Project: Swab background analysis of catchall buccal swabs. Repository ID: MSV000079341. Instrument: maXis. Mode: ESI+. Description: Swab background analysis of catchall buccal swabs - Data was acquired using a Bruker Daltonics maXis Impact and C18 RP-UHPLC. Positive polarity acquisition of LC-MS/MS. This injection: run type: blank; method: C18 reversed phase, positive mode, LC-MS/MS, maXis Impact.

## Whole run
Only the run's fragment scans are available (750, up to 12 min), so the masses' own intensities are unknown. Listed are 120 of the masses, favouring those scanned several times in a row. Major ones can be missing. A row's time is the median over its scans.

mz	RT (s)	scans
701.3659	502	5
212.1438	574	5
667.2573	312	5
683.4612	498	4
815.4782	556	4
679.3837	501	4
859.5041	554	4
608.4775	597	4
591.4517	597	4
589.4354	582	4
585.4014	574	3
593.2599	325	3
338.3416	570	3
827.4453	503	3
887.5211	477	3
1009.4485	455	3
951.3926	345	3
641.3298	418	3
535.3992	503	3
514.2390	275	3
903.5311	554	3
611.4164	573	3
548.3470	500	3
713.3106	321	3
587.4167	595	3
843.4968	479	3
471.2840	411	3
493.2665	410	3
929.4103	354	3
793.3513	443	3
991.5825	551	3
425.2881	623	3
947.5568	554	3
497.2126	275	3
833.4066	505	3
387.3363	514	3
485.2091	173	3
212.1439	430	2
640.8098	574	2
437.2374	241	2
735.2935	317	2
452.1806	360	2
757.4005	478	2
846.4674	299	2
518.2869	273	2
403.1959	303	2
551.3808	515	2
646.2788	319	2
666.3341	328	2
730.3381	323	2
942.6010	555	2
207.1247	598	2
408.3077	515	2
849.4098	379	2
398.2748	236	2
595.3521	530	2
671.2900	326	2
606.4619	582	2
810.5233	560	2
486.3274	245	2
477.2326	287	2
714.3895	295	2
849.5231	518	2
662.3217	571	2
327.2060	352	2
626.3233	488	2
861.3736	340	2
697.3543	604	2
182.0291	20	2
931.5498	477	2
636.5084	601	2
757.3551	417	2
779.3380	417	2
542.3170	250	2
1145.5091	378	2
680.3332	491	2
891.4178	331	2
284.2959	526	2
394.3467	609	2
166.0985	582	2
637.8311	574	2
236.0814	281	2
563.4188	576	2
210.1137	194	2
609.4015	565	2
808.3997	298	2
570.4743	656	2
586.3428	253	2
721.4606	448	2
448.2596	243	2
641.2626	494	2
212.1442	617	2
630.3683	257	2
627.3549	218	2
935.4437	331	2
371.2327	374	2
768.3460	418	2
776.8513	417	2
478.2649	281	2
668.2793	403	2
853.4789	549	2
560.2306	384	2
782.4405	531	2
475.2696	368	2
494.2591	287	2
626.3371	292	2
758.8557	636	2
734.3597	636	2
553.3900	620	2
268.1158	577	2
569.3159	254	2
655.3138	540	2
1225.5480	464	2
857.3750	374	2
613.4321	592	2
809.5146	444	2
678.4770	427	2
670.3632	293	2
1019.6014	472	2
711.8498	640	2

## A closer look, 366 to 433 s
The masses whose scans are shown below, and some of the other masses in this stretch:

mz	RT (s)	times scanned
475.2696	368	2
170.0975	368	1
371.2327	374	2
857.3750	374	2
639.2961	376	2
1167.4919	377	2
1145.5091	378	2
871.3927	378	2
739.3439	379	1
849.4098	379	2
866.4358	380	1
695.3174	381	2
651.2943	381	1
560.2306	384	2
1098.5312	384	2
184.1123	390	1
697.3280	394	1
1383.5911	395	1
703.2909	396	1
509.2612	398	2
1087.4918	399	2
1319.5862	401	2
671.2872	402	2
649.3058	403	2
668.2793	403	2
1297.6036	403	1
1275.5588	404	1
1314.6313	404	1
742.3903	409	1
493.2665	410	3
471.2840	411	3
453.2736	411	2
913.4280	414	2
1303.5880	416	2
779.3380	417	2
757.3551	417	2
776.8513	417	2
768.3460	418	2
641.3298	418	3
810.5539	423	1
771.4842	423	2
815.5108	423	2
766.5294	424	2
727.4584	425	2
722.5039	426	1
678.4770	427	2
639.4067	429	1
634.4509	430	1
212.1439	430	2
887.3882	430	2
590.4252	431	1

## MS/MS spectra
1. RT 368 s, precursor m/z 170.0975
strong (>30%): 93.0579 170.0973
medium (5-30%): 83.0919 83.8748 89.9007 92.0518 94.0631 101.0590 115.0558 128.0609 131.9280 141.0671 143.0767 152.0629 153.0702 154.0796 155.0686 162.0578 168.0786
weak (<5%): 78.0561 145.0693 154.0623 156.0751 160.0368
The ion is C12H12N+. A better scan would help confirm this. Confidence 0.98.
Peak assignments:
  115.0558: C9H7+ (C3H5N lost)
  153.0702: C12H9+ (NH3 lost)
  170.0973: C12H12N+ precursor

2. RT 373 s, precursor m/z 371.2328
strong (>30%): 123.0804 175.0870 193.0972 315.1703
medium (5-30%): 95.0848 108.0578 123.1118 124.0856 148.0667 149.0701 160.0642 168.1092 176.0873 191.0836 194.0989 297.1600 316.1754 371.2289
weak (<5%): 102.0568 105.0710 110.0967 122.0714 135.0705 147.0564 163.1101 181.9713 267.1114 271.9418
C22H31N2O3+; most likely C22H30N2O3 as [M+H]+. No structure assigned. Confidence 0.87.
Peak assignments:
  95.0848: C7H11+
  102.0568: C4H8NO2+
  105.0710: C8H9+
  110.0967: C7H12N+
  123.0804: C8H11O+
  147.0564: C8H7N2O+
  149.0701: C8H9N2O+
  163.1101: C11H15O+
  175.0870: C10H11N2O+
  193.0972: C10H13N2O2+
  297.1600: C18H21N2O2+ (C4H10O lost)
  315.1703: C18H23N2O3+ (C4H8 lost)

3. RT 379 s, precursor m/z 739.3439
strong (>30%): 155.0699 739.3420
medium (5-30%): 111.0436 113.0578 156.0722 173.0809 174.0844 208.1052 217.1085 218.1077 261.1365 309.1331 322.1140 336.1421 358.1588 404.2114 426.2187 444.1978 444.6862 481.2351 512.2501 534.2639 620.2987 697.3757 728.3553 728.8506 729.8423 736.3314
Unassigned.

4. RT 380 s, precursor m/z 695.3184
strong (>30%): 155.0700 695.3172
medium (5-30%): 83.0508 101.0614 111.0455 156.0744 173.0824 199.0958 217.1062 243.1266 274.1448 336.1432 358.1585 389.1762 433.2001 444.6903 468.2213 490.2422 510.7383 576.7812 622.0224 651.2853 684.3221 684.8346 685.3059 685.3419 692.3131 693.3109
Low-mass fragments fit 101.0614 C5H9O2+, 83.0508 C5H7O+.

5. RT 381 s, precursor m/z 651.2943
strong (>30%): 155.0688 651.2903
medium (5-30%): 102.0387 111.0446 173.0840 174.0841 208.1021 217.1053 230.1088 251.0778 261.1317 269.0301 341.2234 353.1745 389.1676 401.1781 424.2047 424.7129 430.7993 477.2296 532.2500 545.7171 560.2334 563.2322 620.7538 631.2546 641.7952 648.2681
Neutral losses: C3H9NO2 to 560.2334.

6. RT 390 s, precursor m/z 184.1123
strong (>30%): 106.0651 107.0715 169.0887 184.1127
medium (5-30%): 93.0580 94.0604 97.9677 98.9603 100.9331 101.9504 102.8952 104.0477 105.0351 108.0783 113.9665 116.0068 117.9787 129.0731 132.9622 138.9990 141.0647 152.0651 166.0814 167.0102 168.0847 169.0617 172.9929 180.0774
C13H14N+; most likely C13H13N as [M+H]+. No structure assigned. Confidence 0.98.
Peak assignments:
  104.0477: C7H6N+ (C6H8 lost)
  106.0651: C7H8N+ (C6H6 lost)
  184.1127: C13H14N+ precursor
Chance of each structure for C13H13N [M+H]+:
  3-Methyl-N-phenylaniline, Cc1cccc(Nc2ccccc2)c1, p=21%
  2-methyl-N-phenylaniline, Cc1ccccc1Nc1ccccc1, p=5%
  7-benzyl-4H-azepine, C1=CN=C(Cc2ccccc2)C=CC1, p=4%
  4-methyl-N-phenylaniline, Cc1ccc(Nc2ccccc2)cc1, p=3%
  other, p=67%

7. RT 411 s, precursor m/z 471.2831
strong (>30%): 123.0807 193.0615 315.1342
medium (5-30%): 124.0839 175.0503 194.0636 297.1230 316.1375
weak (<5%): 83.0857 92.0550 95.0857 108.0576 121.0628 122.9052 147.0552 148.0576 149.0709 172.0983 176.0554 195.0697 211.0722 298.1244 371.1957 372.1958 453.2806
Ion formula probably C27H39N2O5+. Confidence 0.52.
Peak assignments:
  123.0807: C8H11O+
  175.0503: C9H7N2O2+
  193.0615: C9H9N2O3+
  297.1230: C17H17N2O3+
  315.1342: C17H19N2O4+

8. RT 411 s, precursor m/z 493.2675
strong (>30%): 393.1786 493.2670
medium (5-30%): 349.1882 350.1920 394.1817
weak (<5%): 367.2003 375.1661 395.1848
C27H38N2NaO5+; most likely C27H38N2O5 as [M+Na]+. No structure assigned. This ion alone may not settle the call. Confidence 0.83.

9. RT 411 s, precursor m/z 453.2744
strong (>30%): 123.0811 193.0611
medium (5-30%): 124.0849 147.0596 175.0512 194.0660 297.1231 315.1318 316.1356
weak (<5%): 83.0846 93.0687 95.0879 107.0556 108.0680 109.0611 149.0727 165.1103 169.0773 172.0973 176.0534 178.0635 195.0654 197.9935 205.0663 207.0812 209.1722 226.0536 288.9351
Ion formula probably C27H37N2O4+. Confidence 0.52.
Peak assignments:
  123.0811: C8H11O+
  172.0973: C8H14NO3+
  175.0512: C9H7N2O2+
  193.0611: C9H9N2O3+
  297.1231: C17H17N2O3+
  315.1318: C17H19N2O4+

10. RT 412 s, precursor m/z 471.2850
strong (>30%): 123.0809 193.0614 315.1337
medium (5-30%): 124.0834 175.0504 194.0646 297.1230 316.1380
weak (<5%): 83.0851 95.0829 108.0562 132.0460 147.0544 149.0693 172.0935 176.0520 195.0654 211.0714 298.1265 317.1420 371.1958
Comes out with scan 8, and the two masses fit one molecule, C27H38N2O5, as [M+Na]+ there and [M+H]+ here. That would make the ion C27H39N2O5+.
Peak assignments:
  123.0809: C8H11O+
  175.0504: C9H7N2O2+
  193.0614: C9H9N2O3+
  297.1230: C17H17N2O3+
  315.1337: C17H19N2O4+

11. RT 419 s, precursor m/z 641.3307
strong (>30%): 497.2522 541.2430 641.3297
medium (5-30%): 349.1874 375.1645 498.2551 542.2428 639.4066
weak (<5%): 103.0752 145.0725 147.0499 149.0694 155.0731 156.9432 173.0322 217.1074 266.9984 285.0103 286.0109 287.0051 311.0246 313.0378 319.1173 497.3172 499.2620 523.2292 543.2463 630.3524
Unknown.

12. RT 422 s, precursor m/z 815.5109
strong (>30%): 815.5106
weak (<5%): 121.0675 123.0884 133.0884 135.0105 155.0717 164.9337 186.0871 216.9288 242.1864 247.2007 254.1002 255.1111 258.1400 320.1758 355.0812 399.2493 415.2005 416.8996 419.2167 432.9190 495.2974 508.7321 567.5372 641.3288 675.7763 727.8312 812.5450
Ion formula probably C41H76NaO14+. This ion alone may not settle the call.

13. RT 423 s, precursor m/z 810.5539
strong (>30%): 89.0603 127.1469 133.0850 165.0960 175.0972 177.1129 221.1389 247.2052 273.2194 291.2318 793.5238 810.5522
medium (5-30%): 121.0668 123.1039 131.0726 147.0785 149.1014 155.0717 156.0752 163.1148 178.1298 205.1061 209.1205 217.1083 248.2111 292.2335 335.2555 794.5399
Tentatively CCCCCCCCCc1ccc(OCCOCCOCCOCCOCCOCCOCCOCCOCCOCCOCCOCCOCCO)cc1 (C41H76O14, [M+NH4]+). Confidence 0.68.
Peak assignments:
  89.0603: C4H9O2+
  121.0668: C8H9O+
  127.1469: C9H19+
  133.0850: C6H13O3+
  155.0717: C8H11O3+
  175.0972: C8H15O4+
  177.1129: C8H17O4+
  205.1061: C9H17O5+
  217.1083: C10H17O5+
  221.1389: C10H21O5+
  247.2052: C17H27O+
  273.2194: C19H29O+
  291.2318: C19H31O2+
  335.2555: C21H35O3+
  793.5238: C41H77O14+ (NH3 lost)
  810.5522: C41H80NO14+ precursor
Chance of each structure for C41H76O14 [M+NH4]+:
  CCCCCCCCCc1ccc(OCCOCCOCCOCCOCCOCCOCCOCCOCCOCCOCCOCCOCCO)cc1, p=68%
  other, p=32%

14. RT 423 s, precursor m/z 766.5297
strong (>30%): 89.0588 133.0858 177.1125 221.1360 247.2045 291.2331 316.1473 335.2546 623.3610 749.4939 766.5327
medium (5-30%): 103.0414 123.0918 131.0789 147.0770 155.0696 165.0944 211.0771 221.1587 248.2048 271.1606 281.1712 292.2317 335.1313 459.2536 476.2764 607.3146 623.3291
Ion formula probably C39H76NO13+. A better scan would help confirm this. Confidence 0.71.
Peak assignments:
  89.0588: C4H9O2+
  133.0858: C6H13O3+
  155.0696: C8H11O3+
  177.1125: C8H17O4+
  211.0771: C14H11O2+
  247.2045: C17H27O+
  291.2331: C19H31O2+
  335.2546: C21H35O3+
  476.2764: C19H42NO12+
  623.3610: C30H55O13+
  766.5327: C39H76NO13+ precursor

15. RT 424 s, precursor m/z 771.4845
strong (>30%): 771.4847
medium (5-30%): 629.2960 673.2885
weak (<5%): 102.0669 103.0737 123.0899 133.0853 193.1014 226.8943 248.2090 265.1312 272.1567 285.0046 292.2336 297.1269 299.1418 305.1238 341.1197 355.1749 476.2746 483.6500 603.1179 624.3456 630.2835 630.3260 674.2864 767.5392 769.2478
Ion formula probably C39H72NaO13+. This ion alone may not settle the call.

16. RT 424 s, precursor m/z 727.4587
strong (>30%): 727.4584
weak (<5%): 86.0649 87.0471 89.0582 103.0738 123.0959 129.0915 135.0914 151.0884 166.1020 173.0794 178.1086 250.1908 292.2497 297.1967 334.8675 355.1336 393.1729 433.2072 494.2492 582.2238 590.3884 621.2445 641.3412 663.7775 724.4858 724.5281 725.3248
The ion is C37H68NaO12+. This ion alone may not settle the call.

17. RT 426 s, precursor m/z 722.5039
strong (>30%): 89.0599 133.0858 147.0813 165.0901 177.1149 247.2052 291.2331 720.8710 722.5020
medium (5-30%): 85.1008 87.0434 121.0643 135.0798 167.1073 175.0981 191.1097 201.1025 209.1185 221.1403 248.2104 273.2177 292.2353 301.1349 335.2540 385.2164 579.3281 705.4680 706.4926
The ion is C37H72NO12+. Confidence 0.97.
Peak assignments:
  85.1008: C6H13+
  87.0434: C4H7O2+
  89.0599: C4H9O2+
  121.0643: C8H9O+
  133.0858: C6H13O3+
  135.0798: C9H11O+
  147.0813: C10H11O+
  165.0901: C10H13O2+
  167.1073: C10H15O2+
  175.0981: C8H15O4+
  209.1185: C12H17O3+
  221.1403: C10H21O5+
  247.2052: C17H27O+
  291.2331: C19H31O2+
  385.2164: C27H29O2+
  722.5020: C37H72NO12+ precursor

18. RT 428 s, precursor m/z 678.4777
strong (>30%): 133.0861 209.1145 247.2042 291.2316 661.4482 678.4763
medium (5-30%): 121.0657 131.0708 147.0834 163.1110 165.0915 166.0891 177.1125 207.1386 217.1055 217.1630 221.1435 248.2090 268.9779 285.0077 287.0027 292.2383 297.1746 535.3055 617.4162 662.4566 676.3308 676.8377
Ion formula probably C35H68NO11+. Confidence 0.78.
Peak assignments:
  121.0657: C8H9O+
  131.0708: C6H11O3+
  133.0861: C6H13O3+
  163.1110: C11H15O+
  165.0915: C10H13O2+
  177.1125: C8H17O4+
  207.1386: C13H19O2+
  217.1055: C10H17O5+
  247.2042: C17H27O+
  291.2316: C19H31O2+
  661.4482: C35H65O11+ (NH3 lost)
  678.4763: C35H68NO11+ precursor

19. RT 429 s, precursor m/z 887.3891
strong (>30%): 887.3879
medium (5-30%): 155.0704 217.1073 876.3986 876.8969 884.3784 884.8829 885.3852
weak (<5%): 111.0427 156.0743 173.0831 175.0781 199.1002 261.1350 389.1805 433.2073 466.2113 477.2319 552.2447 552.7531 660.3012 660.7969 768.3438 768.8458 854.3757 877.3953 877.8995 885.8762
C40H64NaO20+; most likely C40H64O20 as [M+Na]+. No structure assigned. This ion alone may not settle the call. Confidence 0.74.
Peak assignments:
  155.0704: C8H11O3+
  173.0831: C8H13O4+
  261.1350: C12H21O6+
  887.3879: C40H64NaO20+ precursor

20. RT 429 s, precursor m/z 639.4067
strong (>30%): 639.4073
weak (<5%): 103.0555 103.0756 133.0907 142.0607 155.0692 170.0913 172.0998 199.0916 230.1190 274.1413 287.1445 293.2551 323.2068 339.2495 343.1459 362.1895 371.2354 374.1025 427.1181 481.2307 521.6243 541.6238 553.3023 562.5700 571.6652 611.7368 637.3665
The ion is C33H60NaO10+. This ion alone may not settle the call.

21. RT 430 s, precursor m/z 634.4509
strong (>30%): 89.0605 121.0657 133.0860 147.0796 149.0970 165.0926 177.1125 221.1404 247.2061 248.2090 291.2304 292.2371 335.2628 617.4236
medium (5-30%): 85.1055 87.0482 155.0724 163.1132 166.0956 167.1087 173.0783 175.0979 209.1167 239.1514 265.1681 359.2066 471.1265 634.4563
The ion is C33H64NO10+. Confidence 1.00. Likely class: Phenol ethers.
Peak assignments:
  89.0605: C4H9O2+
  121.0657: C8H9O+
  133.0860: C6H13O3+
  147.0796: C10H11O+
  149.0970: C10H13O+
  163.1132: C11H15O+
  165.0926: C10H13O2+
  167.1087: C10H15O2+
  175.0979: C8H15O4+
  177.1125: C8H17O4+
  209.1167: C12H17O3+
  221.1404: C10H21O5+
  247.2061: C17H27O+
  291.2304: C19H31O2+
  359.2066: C18H31O7+
  617.4236: C33H61O10+ (NH3 lost)
  634.4563: C33H64NO10+ precursor

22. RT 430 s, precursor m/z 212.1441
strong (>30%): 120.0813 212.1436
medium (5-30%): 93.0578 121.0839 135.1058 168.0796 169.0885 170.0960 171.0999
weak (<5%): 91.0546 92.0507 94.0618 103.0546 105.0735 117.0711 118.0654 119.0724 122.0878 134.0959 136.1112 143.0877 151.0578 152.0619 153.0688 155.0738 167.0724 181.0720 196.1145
Tentatively N-phenyl-4-propan-2-ylaniline, CC(C)c1ccc(Nc2ccccc2)cc1 (C15H17N, [M+H]+). Confidence 0.66.
Peak assignments:
  92.0507: C6H6N+
  120.0813: C8H10N+ (C7H8 lost)
  153.0688: C12H9+ (C3H9N lost)
  168.0796: C12H10N+ (C3H8 lost)
  170.0960: C12H12N+ (C3H6 lost)
  212.1436: C15H18N+ precursor
Chance of each structure for C15H17N [M+H]+:
  N-phenyl-4-propan-2-ylaniline, CC(C)c1ccc(Nc2ccccc2)cc1, p=66%
  other, p=34%

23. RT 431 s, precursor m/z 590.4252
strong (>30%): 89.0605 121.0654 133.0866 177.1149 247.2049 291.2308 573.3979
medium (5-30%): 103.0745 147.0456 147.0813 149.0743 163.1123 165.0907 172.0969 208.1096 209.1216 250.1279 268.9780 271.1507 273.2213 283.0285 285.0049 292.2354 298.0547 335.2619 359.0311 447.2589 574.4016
The ion is C31H60NO9+. Confidence 1.00.
Peak assignments:
  103.0745: C5H11O2+
  121.0654: C8H9O+
  147.0456: C9H7O2+
  147.0813: C10H11O+
  163.1123: C11H15O+
  165.0907: C10H13O2+
  172.0969: C8H14NO3+
  247.2049: C17H27O+
  250.1279: C10H20NO6+
  271.1507: C21H19+
  273.2213: C19H29O+
  291.2308: C19H31O2+
  447.2589: C22H39O9+
  573.3979: C31H57O9+ (NH3 lost)
  574.4016: C30H56NO9+ (CH4 lost)

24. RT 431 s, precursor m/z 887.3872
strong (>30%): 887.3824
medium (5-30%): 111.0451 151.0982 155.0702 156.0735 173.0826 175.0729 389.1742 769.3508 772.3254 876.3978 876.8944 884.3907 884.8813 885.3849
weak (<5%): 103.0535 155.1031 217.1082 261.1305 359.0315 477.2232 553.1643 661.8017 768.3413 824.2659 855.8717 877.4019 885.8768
C40H64NaO20+; most likely C40H64O20 as [M+Na]+. No structure assigned. This ion alone may not settle the call. Confidence 0.73.
Peak assignments:
  111.0451: C6H7O2+
  151.0982: C6H15O4+
  155.0702: C8H11O3+
  155.1031: C7H16NaO2+
  173.0826: C8H13O4+
  175.0729: C9H12NaO2+
  217.1082: C10H17O5+
  887.3824: C40H64NaO20+ precursor

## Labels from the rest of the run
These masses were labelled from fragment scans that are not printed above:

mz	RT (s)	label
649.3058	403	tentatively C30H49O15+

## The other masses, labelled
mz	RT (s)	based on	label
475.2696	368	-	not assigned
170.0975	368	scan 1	probably C12H12N+
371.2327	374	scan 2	probably C22H30N2O3 [M+H]+
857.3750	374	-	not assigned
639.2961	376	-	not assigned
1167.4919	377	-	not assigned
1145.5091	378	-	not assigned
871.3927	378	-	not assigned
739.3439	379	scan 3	not assigned
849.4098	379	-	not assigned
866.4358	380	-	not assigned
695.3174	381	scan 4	not assigned
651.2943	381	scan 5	not assigned
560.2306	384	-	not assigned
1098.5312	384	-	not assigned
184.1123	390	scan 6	probably C13H13N [M+H]+
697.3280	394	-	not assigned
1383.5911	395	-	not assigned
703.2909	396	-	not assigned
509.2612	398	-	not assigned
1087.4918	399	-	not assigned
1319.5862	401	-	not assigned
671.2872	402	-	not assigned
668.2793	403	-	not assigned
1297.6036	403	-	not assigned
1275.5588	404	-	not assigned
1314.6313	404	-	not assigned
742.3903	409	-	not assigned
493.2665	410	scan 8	probably C27H38N2O5 [M+Na]+
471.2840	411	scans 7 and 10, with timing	probably [M+H]+ of the molecule that gives 493.2665 (C27H38N2O5)
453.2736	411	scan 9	tentatively C27H37N2O4+
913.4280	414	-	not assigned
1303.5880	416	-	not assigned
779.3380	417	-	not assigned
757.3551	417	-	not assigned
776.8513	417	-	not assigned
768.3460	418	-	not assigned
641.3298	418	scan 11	not assigned
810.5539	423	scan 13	tentatively CCCCCCCCCc1ccc(OCCOCCOCCOCCOCCOCCOCCOCCOCCOCCOCCOCCOCCO)cc1, C41H76O14 [M+NH4]+, usually a lab contaminant
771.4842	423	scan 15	tentatively C39H72NaO13+
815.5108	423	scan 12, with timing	probably [M+Na]+ of the molecule that gives 810.5539 (C41H76O14), usually a lab contaminant
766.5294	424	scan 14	tentatively C39H76NO13+
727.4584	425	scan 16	probably C37H68NaO12+
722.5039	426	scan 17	C37H72NO12+
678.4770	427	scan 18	tentatively C35H68NO11+
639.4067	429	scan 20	probably C33H60NaO10+
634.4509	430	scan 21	C33H64NO10+
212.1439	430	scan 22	tentatively N-phenyl-4-propan-2-ylaniline, C15H17N [M+H]+, usually a lab contaminant
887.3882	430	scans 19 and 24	probably C40H64O20 [M+Na]+
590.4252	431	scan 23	C31H60NO9+

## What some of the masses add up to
- At 410 s, 2 masses probably come from one molecule, C27H38N2O5: 493.2665 [M+Na]+ and 471.2840 [M+H]+.
- At 423 s, 2 masses probably come from one molecule, tentatively CCCCCCCCCc1ccc(OCCOCCOCCOCCOCCOCCOCCOCCOCCOCCOCCOCCOCCO)cc1 (C41H76O14), usually a lab contaminant: 810.5539 [M+NH4]+ and 815.5108 [M+Na]+.